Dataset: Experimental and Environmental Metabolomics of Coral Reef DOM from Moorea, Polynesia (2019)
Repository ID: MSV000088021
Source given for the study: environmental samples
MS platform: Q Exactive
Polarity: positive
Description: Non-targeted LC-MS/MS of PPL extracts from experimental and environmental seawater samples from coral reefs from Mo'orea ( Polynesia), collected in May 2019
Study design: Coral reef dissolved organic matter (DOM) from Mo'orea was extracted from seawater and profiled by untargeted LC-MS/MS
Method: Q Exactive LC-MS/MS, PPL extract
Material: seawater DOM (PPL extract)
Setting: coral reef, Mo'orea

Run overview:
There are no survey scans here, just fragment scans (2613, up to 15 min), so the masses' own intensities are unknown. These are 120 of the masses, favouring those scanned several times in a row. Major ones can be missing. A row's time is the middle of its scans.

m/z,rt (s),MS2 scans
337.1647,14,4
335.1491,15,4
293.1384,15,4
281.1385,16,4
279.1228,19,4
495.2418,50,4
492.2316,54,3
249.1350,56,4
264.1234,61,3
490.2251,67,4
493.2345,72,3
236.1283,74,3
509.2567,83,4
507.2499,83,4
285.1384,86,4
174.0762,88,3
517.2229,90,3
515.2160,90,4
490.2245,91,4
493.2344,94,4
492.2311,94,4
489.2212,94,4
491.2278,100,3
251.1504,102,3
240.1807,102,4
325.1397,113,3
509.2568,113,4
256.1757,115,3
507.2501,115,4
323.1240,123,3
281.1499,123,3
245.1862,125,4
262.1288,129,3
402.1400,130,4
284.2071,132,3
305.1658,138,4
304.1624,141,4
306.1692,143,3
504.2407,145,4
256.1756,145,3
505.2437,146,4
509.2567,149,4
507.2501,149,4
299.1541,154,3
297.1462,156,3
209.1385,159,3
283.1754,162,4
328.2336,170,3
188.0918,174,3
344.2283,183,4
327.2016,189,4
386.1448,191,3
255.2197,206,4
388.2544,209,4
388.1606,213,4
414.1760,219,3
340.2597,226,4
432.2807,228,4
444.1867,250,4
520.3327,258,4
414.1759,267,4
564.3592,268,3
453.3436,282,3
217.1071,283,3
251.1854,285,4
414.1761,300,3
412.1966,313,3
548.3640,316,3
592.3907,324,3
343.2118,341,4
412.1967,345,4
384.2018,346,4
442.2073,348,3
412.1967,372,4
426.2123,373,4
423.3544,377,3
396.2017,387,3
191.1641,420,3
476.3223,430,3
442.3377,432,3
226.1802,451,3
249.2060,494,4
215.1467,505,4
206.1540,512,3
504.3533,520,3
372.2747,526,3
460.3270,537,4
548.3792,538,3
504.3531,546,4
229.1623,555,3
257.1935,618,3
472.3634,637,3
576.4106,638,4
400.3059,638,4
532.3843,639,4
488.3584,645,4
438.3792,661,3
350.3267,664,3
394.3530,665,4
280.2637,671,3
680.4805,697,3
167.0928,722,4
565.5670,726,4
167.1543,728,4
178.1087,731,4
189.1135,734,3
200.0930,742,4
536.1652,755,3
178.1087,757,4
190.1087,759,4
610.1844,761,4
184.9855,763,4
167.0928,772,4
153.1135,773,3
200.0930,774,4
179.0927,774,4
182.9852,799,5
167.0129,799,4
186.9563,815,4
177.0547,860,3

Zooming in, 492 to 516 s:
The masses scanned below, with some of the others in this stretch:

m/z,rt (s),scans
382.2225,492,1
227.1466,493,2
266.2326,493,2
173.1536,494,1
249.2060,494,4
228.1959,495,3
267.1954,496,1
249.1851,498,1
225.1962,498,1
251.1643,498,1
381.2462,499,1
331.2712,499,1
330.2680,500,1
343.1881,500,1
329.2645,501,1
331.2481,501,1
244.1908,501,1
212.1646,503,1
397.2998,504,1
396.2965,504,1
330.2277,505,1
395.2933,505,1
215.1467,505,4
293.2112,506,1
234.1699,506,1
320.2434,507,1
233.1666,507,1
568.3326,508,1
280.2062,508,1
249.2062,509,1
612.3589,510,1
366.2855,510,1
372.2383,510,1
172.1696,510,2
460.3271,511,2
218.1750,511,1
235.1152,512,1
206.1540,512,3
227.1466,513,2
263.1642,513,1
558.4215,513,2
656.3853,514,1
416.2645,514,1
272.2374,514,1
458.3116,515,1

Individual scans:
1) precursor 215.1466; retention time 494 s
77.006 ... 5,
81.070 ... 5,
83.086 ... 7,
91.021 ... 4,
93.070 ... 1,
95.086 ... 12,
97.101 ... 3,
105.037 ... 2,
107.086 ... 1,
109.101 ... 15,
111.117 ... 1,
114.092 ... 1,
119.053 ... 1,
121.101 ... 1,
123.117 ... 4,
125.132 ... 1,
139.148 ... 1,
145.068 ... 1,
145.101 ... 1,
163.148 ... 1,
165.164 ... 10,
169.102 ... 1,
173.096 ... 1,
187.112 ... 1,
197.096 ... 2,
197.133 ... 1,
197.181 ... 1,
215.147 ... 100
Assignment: Ion C12H23OS+, likely [M+H]+ of C12H22OS; structure open. Estimated probability 0.92.
Assigned peaks: 215.147: C12H23OS+ precursor; 165.164: C12H21+ (H2OS lost); 163.148: C12H19+; 139.148: C10H19+ (C2H4OS lost); 125.132: C9H17+ (C3H6OS lost); 123.117: C9H15+ (C3H8OS lost); 121.101: C9H13+; 111.117: C8H15+; 109.101: C8H13+; 107.086: C8H11+; 105.037: C4H9OS+; 97.101: C7H13+; 95.086: C7H11+; 93.070: C7H9+; 91.021: C3H7OS+; 83.086: C6H11+; 81.070: C6H9+; 77.006: C2H5OS+

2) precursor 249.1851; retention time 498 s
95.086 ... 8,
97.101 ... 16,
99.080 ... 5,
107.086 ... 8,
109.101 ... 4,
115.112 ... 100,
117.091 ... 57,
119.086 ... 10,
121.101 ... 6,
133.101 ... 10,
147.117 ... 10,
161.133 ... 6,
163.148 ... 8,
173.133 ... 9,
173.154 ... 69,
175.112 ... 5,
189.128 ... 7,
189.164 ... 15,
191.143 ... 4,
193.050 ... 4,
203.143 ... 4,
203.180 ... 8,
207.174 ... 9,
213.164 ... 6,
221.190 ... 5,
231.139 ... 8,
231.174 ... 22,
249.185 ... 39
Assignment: The ion is C16H25O2+. Estimated probability 0.98.
Assigned peaks: 249.185: C16H25O2+ precursor; 231.174: C16H23O+ (H2O lost); 221.190: C15H25O+ (CO lost); 213.164: C16H21+ (2 H2O lost); 207.174: C14H23O+ (C2H2O lost); 203.180: C15H23+ (CH2O2 lost); 203.143: C14H19O+ (C2H6O lost); 191.143: C13H19O+ (C3H6O lost); 189.164: C14H21+ (C2H4O2 lost); 189.128: C13H17O+ (C3H8O lost); 175.112: C12H15O+ (C4H10O lost); 173.154: C10H21O2+ (C6H4 lost); 173.133: C13H17+ (C3H8O2 lost); 163.148: C12H19+ (C4H6O2 lost); 161.133: C12H17+ (C4H8O2 lost); 147.117: C11H15+; 133.101: C10H13+; 121.101: C9H13+; 119.086: C9H11+; 117.091: C6H13O2+; 115.112: C7H15O+; 109.101: C8H13+; 107.086: C8H11+; 99.080: C6H11O+; 97.101: C7H13+; 95.086: C7H11+

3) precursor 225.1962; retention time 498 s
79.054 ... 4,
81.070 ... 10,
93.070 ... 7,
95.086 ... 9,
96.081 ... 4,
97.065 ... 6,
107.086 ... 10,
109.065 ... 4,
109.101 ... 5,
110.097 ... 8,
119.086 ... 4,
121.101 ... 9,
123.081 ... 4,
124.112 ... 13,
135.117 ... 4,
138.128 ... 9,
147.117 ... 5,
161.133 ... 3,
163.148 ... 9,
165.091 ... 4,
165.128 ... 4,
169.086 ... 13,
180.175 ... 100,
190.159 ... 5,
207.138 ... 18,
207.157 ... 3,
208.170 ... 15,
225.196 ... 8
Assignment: The ion is C13H25N2O+. Estimated probability 0.98.
Assigned peaks: 225.196: C13H25N2O+ precursor; 208.170: C13H22NO+ (NH3 lost); 190.159: C13H20N+ (H2O + NH3 lost); 180.175: C12H22N+ (CH3NO lost); 163.148: C12H19+ (CH6N2O lost); 147.117: C11H15+; 138.128: C9H16N+ (C4H9NO lost); 124.112: C8H14N+; 121.101: C9H13+; 110.097: C7H12N+; 109.101: C8H13+; 107.086: C8H11+; 97.065: C6H9O+; 96.081: C6H10N+; 95.086: C7H11+; 93.070: C7H9+; 81.070: C6H9+; 79.054: C6H7+

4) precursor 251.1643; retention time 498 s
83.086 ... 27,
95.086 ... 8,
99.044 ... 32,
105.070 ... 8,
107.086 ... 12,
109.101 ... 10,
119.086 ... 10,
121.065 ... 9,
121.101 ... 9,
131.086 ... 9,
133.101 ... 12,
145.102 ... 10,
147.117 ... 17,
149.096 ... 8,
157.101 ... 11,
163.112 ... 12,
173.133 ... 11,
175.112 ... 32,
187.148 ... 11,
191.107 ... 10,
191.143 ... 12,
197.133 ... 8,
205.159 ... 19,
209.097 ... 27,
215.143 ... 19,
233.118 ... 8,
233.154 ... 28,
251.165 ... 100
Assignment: Ion C15H23O3+, likely [M+H]+ of C15H22O3; structure open. Estimated probability 0.87.
Assigned peaks: 251.165: C15H23O3+ precursor; 233.154: C15H21O2+ (H2O lost); 215.143: C15H19O+ (2 H2O lost); 205.159: C14H21O+ (CH2O2 lost); 197.133: C15H17+ (3 H2O lost); 191.143: C13H19O+ (C2H4O2 lost); 191.107: C12H15O2+ (C3H8O lost); 187.148: C14H19+ (CH2O2 + H2O lost); 175.112: C12H15O+ (C3H8O2 lost); 173.133: C13H17+ (C2H6O3 lost); 163.112: C11H15O+ (C4H8O2 lost); 157.101: C12H13+; 149.096: C10H13O+; 147.117: C11H15+; 145.102: C11H13+; 133.101: C10H13+; 131.086: C10H11+; 121.101: C9H13+; 121.065: C8H9O+; 119.086: C9H11+; 109.101: C8H13+; 107.086: C8H11+; 105.070: C8H9+; 99.044: C5H7O2+; 95.086: C7H11+; 83.086: C6H11+

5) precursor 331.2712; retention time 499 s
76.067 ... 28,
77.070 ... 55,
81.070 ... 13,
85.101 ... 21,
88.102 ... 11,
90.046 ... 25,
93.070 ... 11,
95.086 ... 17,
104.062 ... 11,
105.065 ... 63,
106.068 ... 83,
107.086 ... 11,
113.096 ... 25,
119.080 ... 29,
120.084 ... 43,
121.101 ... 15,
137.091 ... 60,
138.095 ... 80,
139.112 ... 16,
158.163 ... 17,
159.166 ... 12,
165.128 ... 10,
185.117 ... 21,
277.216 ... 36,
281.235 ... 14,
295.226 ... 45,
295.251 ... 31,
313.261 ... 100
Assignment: Precursor loses H2O to 313.261, 2 H2O to 295.251. Fragments with one fitting formula: 165.128 C11H17O+, 139.112 C9H15O+, 121.101 C9H13+, 113.096 C7H13O+, 107.086 C8H11+, 95.086 C7H11+, 93.070 C7H9+, 85.101 C6H13+, 81.070 C6H9+. No formula scored well. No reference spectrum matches.

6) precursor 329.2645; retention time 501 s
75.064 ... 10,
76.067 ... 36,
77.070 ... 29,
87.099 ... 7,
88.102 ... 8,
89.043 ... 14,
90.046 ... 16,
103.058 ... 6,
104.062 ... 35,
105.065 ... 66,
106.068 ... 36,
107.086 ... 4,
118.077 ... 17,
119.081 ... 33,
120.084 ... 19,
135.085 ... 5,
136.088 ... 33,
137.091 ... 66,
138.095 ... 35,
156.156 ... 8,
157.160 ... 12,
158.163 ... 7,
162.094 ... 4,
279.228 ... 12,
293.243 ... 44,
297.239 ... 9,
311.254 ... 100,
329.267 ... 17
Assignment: Precursor loses H2O to 311.254, 2 H2O to 293.243. No formula scored well. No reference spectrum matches.

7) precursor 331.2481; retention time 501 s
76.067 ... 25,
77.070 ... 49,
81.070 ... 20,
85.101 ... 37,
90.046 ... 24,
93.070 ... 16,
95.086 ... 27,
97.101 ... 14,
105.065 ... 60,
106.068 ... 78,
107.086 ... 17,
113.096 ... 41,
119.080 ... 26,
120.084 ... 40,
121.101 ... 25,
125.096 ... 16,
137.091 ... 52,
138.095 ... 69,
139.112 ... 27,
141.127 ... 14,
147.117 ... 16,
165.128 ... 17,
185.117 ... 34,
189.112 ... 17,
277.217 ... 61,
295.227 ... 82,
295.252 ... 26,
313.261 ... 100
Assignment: Ion C18H35O5+, likely [M+H]+ of C18H34O5; structure open. This scan alone may not settle the call. Estimated probability 0.88.
Assigned peaks: 295.227: C18H31O3+ (2 H2O lost); 277.217: C18H29O2+ (3 H2O lost); 189.112: C9H17O4+; 185.117: C10H17O3+; 165.128: C11H17O+; 147.117: C11H15+; 141.127: C9H17O+; 139.112: C9H15O+; 125.096: C8H13O+; 121.101: C9H13+; 113.096: C7H13O+; 107.086: C8H11+; 97.101: C7H13+; 95.086: C7H11+; 93.070: C7H9+; 90.046: C7H6+•; 85.101: C6H13+; 81.070: C6H9+

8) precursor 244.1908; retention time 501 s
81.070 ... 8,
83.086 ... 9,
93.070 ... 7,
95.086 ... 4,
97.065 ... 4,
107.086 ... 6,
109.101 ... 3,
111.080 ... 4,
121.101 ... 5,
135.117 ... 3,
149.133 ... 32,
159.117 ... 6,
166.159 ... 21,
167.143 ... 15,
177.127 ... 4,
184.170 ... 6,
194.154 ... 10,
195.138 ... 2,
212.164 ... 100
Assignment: Ion C13H26NO3+, likely [M+H]+ of C13H25NO3; structure open. Estimated probability 1.00. Class: Fatty Acyls.
Assigned peaks: 212.164: C12H22NO2+ (CH4O lost); 194.154: C12H20NO+; 184.170: C11H22NO+ (C2H4O2 lost); 177.127: C12H17O+; 167.143: C11H19O+ (C2H7NO2 lost); 166.159: C11H20N+ (C2H6O3 lost); 159.117: C12H15+; 149.133: C11H17+; 121.101: C9H13+; 111.080: C7H11O+; 107.086: C8H11+; 97.065: C6H9O+; 93.070: C7H9+; 83.086: C6H11+; 81.070: C6H9+

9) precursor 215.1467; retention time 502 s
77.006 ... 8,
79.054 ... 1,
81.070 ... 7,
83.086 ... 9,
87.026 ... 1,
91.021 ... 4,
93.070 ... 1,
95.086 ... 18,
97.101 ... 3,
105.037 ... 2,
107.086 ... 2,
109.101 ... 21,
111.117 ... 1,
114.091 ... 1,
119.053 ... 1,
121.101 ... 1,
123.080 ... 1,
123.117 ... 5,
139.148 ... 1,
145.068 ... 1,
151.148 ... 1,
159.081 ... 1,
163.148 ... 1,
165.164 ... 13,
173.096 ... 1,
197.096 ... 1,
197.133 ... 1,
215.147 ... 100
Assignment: Ion C12H23OS+, likely [M+H]+ of C12H22OS; structure open. Estimated probability 0.92.
Assigned peaks: 215.147: C12H23OS+ precursor; 165.164: C12H21+ (H2OS lost); 163.148: C12H19+; 123.117: C9H15+ (C3H8OS lost); 121.101: C9H13+; 119.053: C5H11OS+ (C7H12 lost); 111.117: C8H15+; 109.101: C8H13+; 107.086: C8H11+; 105.037: C4H9OS+; 97.101: C7H13+; 95.086: C7H11+; 93.070: C7H9+; 91.021: C3H7OS+; 83.086: C6H11+; 81.070: C6H9+; 77.006: C2H5OS+

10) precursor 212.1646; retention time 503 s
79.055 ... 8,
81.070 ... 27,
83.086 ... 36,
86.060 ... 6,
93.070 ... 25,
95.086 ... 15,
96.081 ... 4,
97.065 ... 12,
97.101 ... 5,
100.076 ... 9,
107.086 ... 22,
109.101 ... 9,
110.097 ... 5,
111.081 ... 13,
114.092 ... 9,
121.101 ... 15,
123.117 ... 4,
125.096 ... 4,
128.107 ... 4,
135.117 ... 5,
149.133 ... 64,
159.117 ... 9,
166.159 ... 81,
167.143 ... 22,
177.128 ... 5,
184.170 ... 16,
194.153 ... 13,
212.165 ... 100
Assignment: The ion is C12H22NO2+. Estimated probability 1.00.
Assigned peaks: 212.165: C12H22NO2+ precursor; 194.153: C12H20NO+ (H2O lost); 184.170: C11H22NO+ (CO lost); 177.128: C12H17O+ (H2O + NH3 lost); 167.143: C11H19O+ (CH3NO lost); 166.159: C11H20N+ (CH2O2 lost); 159.117: C12H15+ (2 H2O + NH3 lost); 149.133: C11H17+ (CH5NO2 lost); 135.117: C10H15+ (C2H7NO2 lost); 128.107: C7H14NO+ (C5H8O lost); 125.096: C8H13O+ (C4H9NO lost); 123.117: C9H15+ (C3H7NO2 lost); 121.101: C9H13+ (C3H9NO2 lost); 114.092: C6H12NO+ (C6H10O lost); 111.081: C7H11O+; 110.097: C7H12N+; 109.101: C8H13+; 107.086: C8H11+; 100.076: C5H10NO+; 97.101: C7H13+; 97.065: C6H9O+; 96.081: C6H10N+; 95.086: C7H11+; 93.070: C7H9+; 86.060: C4H8NO+; 83.086: C6H11+; 81.070: C6H9+; 79.055: C6H7+

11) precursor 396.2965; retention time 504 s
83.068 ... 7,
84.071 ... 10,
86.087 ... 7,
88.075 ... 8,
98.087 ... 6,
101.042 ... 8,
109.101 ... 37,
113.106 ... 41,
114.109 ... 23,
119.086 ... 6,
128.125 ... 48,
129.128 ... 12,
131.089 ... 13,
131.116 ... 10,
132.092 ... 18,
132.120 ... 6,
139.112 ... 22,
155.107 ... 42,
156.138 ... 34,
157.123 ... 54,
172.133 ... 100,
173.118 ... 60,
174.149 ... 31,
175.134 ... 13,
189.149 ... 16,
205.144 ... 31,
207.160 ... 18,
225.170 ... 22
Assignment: Fragments with one fitting formula: 174.149 C9H20NO2+, 173.118 C9H17O3+, 172.133 C9H18NO2+, 156.138 C9H18NO+, 155.107 C9H15O2+, 139.112 C9H15O+, 119.086 C9H11+, 109.101 C8H13+. No formula scored well. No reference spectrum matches.

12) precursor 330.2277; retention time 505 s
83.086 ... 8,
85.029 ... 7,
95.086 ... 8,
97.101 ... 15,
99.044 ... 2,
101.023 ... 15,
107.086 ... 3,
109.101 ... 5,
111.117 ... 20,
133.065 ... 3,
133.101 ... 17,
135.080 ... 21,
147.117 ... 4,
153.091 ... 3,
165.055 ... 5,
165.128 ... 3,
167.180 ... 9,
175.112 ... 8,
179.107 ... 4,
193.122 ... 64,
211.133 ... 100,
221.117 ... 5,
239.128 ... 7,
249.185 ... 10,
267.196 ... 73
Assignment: Ion C17H32NO5+, likely [M+NH4]+ of C17H28O5; structure open. Estimated probability 0.90.
Assigned peaks: 267.196: C16H27O3+ (CH5NO2 lost); 249.185: C16H25O2+; 211.133: C12H19O3+; 175.112: C12H15O+; 167.180: C12H23+; 165.055: C9H9O3+; 147.117: C11H15+; 135.080: C9H11O+; 133.101: C10H13+; 111.117: C8H15+; 109.101: C8H13+; 101.023: C4H5O3+; 97.101: C7H13+; 95.086: C7H11+; 85.029: C4H5O2+; 83.086: C6H11+

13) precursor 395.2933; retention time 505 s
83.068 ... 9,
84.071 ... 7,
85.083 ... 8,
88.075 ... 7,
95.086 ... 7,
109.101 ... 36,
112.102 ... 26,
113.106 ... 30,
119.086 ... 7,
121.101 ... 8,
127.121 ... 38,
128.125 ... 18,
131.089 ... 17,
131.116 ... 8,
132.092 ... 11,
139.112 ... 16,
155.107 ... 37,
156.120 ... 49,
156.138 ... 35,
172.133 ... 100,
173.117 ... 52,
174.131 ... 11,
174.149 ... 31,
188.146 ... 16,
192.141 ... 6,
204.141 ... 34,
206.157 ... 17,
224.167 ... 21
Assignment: Fragments with one fitting formula: 174.149 C9H20NO2+, 173.117 C9H17O3+, 172.133 C9H18NO2+, 156.138 C9H18NO+, 155.107 C9H15O2+, 139.112 C9H15O+, 121.101 C9H13+, 119.086 C9H11+, 109.101 C8H13+, 95.086 C7H11+. No formula scored well. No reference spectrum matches.

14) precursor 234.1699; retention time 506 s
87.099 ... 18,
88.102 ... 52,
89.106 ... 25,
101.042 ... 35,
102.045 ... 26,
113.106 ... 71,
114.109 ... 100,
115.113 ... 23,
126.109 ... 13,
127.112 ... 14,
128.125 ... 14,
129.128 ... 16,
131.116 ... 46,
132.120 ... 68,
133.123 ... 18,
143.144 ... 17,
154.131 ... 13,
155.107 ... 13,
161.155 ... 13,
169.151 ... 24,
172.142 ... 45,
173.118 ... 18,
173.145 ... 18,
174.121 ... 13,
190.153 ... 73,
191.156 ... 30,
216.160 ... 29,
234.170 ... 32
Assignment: Best ion formula, uncertain: C11H24NO4+. Some main peaks are unassigned, so the spectrum may be mixed.

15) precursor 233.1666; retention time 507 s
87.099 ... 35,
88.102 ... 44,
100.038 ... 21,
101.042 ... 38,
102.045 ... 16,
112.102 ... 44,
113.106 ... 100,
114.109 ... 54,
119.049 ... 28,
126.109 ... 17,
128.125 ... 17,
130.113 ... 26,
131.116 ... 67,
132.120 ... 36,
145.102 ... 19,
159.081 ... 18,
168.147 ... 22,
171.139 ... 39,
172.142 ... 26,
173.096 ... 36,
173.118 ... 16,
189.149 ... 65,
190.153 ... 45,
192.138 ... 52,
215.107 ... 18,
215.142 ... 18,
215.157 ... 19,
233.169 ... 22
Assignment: Precursor loses H2O to 215.157. Fragments with one fitting formula: 145.102 C11H13+. No formula scored well. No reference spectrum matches.

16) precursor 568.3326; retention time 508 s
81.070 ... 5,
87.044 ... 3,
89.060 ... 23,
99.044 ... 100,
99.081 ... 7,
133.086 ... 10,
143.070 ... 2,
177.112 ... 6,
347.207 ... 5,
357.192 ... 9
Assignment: Ion C26H50NO12+, likely [M+NH4]+ of C26H46O12; structure open. Estimated probability 0.98.
Assigned peaks: 347.207: C17H31O7+; 177.112: C8H17O4+; 133.086: C6H13O3+; 99.081: C6H11O+; 99.044: C5H7O2+; 89.060: C4H9O2+; 81.070: C6H9+

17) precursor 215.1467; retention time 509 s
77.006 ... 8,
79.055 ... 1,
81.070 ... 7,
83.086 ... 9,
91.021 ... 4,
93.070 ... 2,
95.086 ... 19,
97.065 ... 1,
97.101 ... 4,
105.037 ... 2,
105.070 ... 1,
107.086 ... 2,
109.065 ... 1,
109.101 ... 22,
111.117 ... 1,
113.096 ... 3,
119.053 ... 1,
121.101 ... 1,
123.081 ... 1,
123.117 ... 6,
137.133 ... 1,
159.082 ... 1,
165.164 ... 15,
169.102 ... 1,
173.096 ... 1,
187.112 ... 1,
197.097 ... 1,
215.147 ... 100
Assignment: Ion C12H23OS+, likely [M+H]+ of C12H22OS; structure open. Estimated probability 0.91.
Assigned peaks: 215.147: C12H23OS+ precursor; 165.164: C12H21+ (H2OS lost); 137.133: C10H17+ (C2H6OS lost); 123.117: C9H15+ (C3H8OS lost); 123.081: C8H11O+; 121.101: C9H13+; 119.053: C5H11OS+ (C7H12 lost); 113.096: C7H13O+; 111.117: C8H15+; 109.101: C8H13+; 109.065: C7H9O+; 107.086: C8H11+; 105.070: C8H9+; 105.037: C4H9OS+; 97.101: C7H13+; 97.065: C6H9O+; 95.086: C7H11+; 93.070: C7H9+; 91.021: C3H7OS+; 83.086: C6H11+; 81.070: C6H9+; 79.055: C6H7+; 77.006: C2H5OS+

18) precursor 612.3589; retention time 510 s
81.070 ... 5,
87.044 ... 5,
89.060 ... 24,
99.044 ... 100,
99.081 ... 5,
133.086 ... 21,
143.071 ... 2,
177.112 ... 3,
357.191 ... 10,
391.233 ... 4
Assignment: Ion C28H54NO13+, likely [M+NH4]+ of C28H50O13; structure open. Estimated probability 0.99. Class: Carboxylic acids and derivatives.
Assigned peaks: 391.233: C19H35O8+; 133.086: C6H13O3+; 99.081: C6H11O+; 99.044: C5H7O2+; 89.060: C4H9O2+; 87.044: C4H7O2+; 81.070: C6H9+

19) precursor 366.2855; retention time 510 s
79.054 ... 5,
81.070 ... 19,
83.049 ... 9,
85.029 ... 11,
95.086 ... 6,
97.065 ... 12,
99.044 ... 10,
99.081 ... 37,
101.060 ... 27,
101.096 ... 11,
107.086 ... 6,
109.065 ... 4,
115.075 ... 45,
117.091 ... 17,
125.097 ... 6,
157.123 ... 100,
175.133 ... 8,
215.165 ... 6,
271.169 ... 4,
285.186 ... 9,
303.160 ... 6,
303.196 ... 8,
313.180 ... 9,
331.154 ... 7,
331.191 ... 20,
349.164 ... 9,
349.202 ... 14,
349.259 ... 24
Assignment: Ion C18H40NO6+, likely [M+NH4]+ of C18H36O6; structure open. Estimated probability 0.96.
Assigned peaks: 349.259: C18H37O6+ (NH3 lost); 175.133: C9H19O3+; 157.123: C9H17O2+; 125.097: C8H13O+; 117.091: C6H13O2+; 115.075: C6H11O2+; 109.065: C7H9O+; 107.086: C8H11+; 101.096: C6H13O+; 101.060: C5H9O2+; 99.081: C6H11O+; 99.044: C5H7O2+; 97.065: C6H9O+; 95.086: C7H11+; 85.029: C4H5O2+; 83.049: C5H7O+; 81.070: C6H9+; 79.054: C6H7+

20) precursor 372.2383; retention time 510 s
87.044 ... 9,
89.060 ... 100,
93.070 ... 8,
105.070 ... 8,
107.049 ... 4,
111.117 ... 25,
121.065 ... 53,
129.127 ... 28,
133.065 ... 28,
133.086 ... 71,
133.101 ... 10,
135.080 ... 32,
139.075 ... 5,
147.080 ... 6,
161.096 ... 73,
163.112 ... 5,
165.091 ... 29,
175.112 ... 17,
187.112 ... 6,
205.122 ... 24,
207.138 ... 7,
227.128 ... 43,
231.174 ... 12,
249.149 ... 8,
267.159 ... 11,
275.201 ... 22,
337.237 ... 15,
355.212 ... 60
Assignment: Ion C19H34NO6+, likely [M+NH4]+ of C19H30O6; structure open. Estimated probability 0.86.
Assigned peaks: 355.212: C19H31O6+ (NH3 lost); 275.201: C18H27O2+; 267.159: C15H23O4+; 231.174: C16H23O+; 227.128: C12H19O4+; 207.138: C13H19O2+; 187.112: C13H15O+; 175.112: C12H15O+; 165.091: C10H13O2+; 163.112: C11H15O+; 161.096: C11H13O+; 147.080: C10H11O+; 139.075: C8H11O2+; 135.080: C9H11O+; 133.101: C10H13+; 133.086: C6H13O3+; 133.065: C9H9O+; 129.127: C8H17O+; 121.065: C8H9O+; 111.117: C8H15+; 107.049: C7H7O+; 105.070: C8H9+; 93.070: C7H9+; 89.060: C4H9O2+; 87.044: C4H7O2+

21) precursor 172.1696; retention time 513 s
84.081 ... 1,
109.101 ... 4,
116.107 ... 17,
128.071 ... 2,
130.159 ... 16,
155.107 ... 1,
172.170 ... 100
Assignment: Ion C10H22NO+, likely [M+H]+ of C10H21NO; structure open. Estimated probability 0.96.
Assigned peaks: 172.170: C10H22NO+ precursor; 130.159: C8H20N+ (C2H2O lost); 116.107: C6H14NO+ (C4H8 lost); 109.101: C8H13+; 84.081: C5H10N+ (C5H12O lost)
Candidates for C10H21NO [M+H]+, with the chance of each: 0.14 N,N-Dibutylacetamide, CCCCN(CCCC)C(C)=O; 0.86 none of these

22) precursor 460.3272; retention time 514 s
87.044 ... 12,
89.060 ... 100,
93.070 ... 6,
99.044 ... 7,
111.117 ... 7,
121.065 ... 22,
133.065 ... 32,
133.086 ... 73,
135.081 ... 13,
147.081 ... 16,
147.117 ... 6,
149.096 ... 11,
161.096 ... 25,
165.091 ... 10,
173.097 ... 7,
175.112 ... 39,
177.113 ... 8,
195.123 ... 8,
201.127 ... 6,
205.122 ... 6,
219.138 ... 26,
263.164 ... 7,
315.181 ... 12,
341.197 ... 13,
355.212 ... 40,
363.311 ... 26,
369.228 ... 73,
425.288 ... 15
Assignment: Ion C24H46NO7+, likely [M+NH4]+ of C24H42O7; structure open. Estimated probability 0.98. Class: Benzene and substituted derivatives.
Assigned peaks: 363.311: C20H43O5+ (C4H3NO2 lost); 315.181: C16H27O6+; 219.138: C14H19O2+; 205.122: C13H17O2+; 201.127: C14H17O+; 195.123: C8H19O5+; 175.112: C12H15O+; 173.097: C12H13O+; 165.091: C10H13O2+; 161.096: C11H13O+; 149.096: C10H13O+; 147.117: C11H15+; 147.081: C10H11O+; 135.081: C9H11O+; 133.065: C9H9O+; 121.065: C8H9O+; 111.117: C8H15+; 99.044: C5H7O2+; 93.070: C7H9+; 87.044: C4H7O2+

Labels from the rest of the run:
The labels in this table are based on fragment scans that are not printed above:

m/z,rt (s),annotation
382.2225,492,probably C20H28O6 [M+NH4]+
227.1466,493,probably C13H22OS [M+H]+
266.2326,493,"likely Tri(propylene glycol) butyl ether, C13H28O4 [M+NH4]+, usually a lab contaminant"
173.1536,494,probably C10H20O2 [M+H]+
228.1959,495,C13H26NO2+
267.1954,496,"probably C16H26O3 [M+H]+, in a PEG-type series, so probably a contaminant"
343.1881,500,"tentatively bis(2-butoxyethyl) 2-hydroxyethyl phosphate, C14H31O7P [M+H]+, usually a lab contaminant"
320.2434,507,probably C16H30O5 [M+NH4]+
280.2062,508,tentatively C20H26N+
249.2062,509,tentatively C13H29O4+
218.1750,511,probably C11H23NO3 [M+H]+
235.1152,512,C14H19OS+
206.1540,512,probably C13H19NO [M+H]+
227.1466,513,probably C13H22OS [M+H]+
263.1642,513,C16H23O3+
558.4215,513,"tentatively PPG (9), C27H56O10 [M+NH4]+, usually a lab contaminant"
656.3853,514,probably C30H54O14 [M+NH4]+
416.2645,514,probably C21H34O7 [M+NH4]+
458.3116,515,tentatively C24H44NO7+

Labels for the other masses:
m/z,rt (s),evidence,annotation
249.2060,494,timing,"probably [M+H]+ of the molecule that gives 266.2326 (likely Tri(propylene glycol) butyl ether), usually a lab contaminant"
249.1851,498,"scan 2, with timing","probably [M+H-H2O]+ of the molecule that gives 267.1954 (C16H26O3), in a PEG-type series, so probably a contaminant"
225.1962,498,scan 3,C13H25N2O+
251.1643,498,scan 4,probably C15H22O3 [M+H]+
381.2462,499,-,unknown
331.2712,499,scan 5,unknown
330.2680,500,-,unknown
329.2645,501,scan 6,unknown
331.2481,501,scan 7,probably C18H34O5 [M+H]+
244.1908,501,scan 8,probably C13H25NO3 [M+H]+
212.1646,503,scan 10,C12H22NO2+
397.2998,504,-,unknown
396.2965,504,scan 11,unknown
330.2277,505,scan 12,probably C17H28O5 [M+NH4]+
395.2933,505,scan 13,unknown
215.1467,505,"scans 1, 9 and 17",probably C12H22OS [M+H]+
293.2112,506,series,"likely an ethoxylated polymer, one of a series 44.026 Da apart in neutral mass"
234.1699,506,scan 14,tentatively C11H24NO4+ (the spectrum may be mixed)
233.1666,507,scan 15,unknown
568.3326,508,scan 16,probably C26H46O12 [M+NH4]+
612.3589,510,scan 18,probably C28H50O13 [M+NH4]+
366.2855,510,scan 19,probably C18H36O6 [M+NH4]+
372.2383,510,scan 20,probably C19H30O6 [M+NH4]+
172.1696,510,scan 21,probably C10H21NO [M+H]+
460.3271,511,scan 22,"probably C24H42O7 [M+NH4]+, in a PEG-type series, so probably a contaminant"
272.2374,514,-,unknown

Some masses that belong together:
- At 493 s, 2 masses probably come from one molecule, likely Tri(propylene glycol) butyl ether (C13H28O4), usually a lab contaminant: 266.2326 [M+NH4]+ and 249.2060 [M+H]+.
- At 496 s, 2 masses probably come from one molecule, C16H26O3, in a PEG-type series, so probably a contaminant: 267.1954 [M+H]+ and 249.1851 [M+H-H2O]+.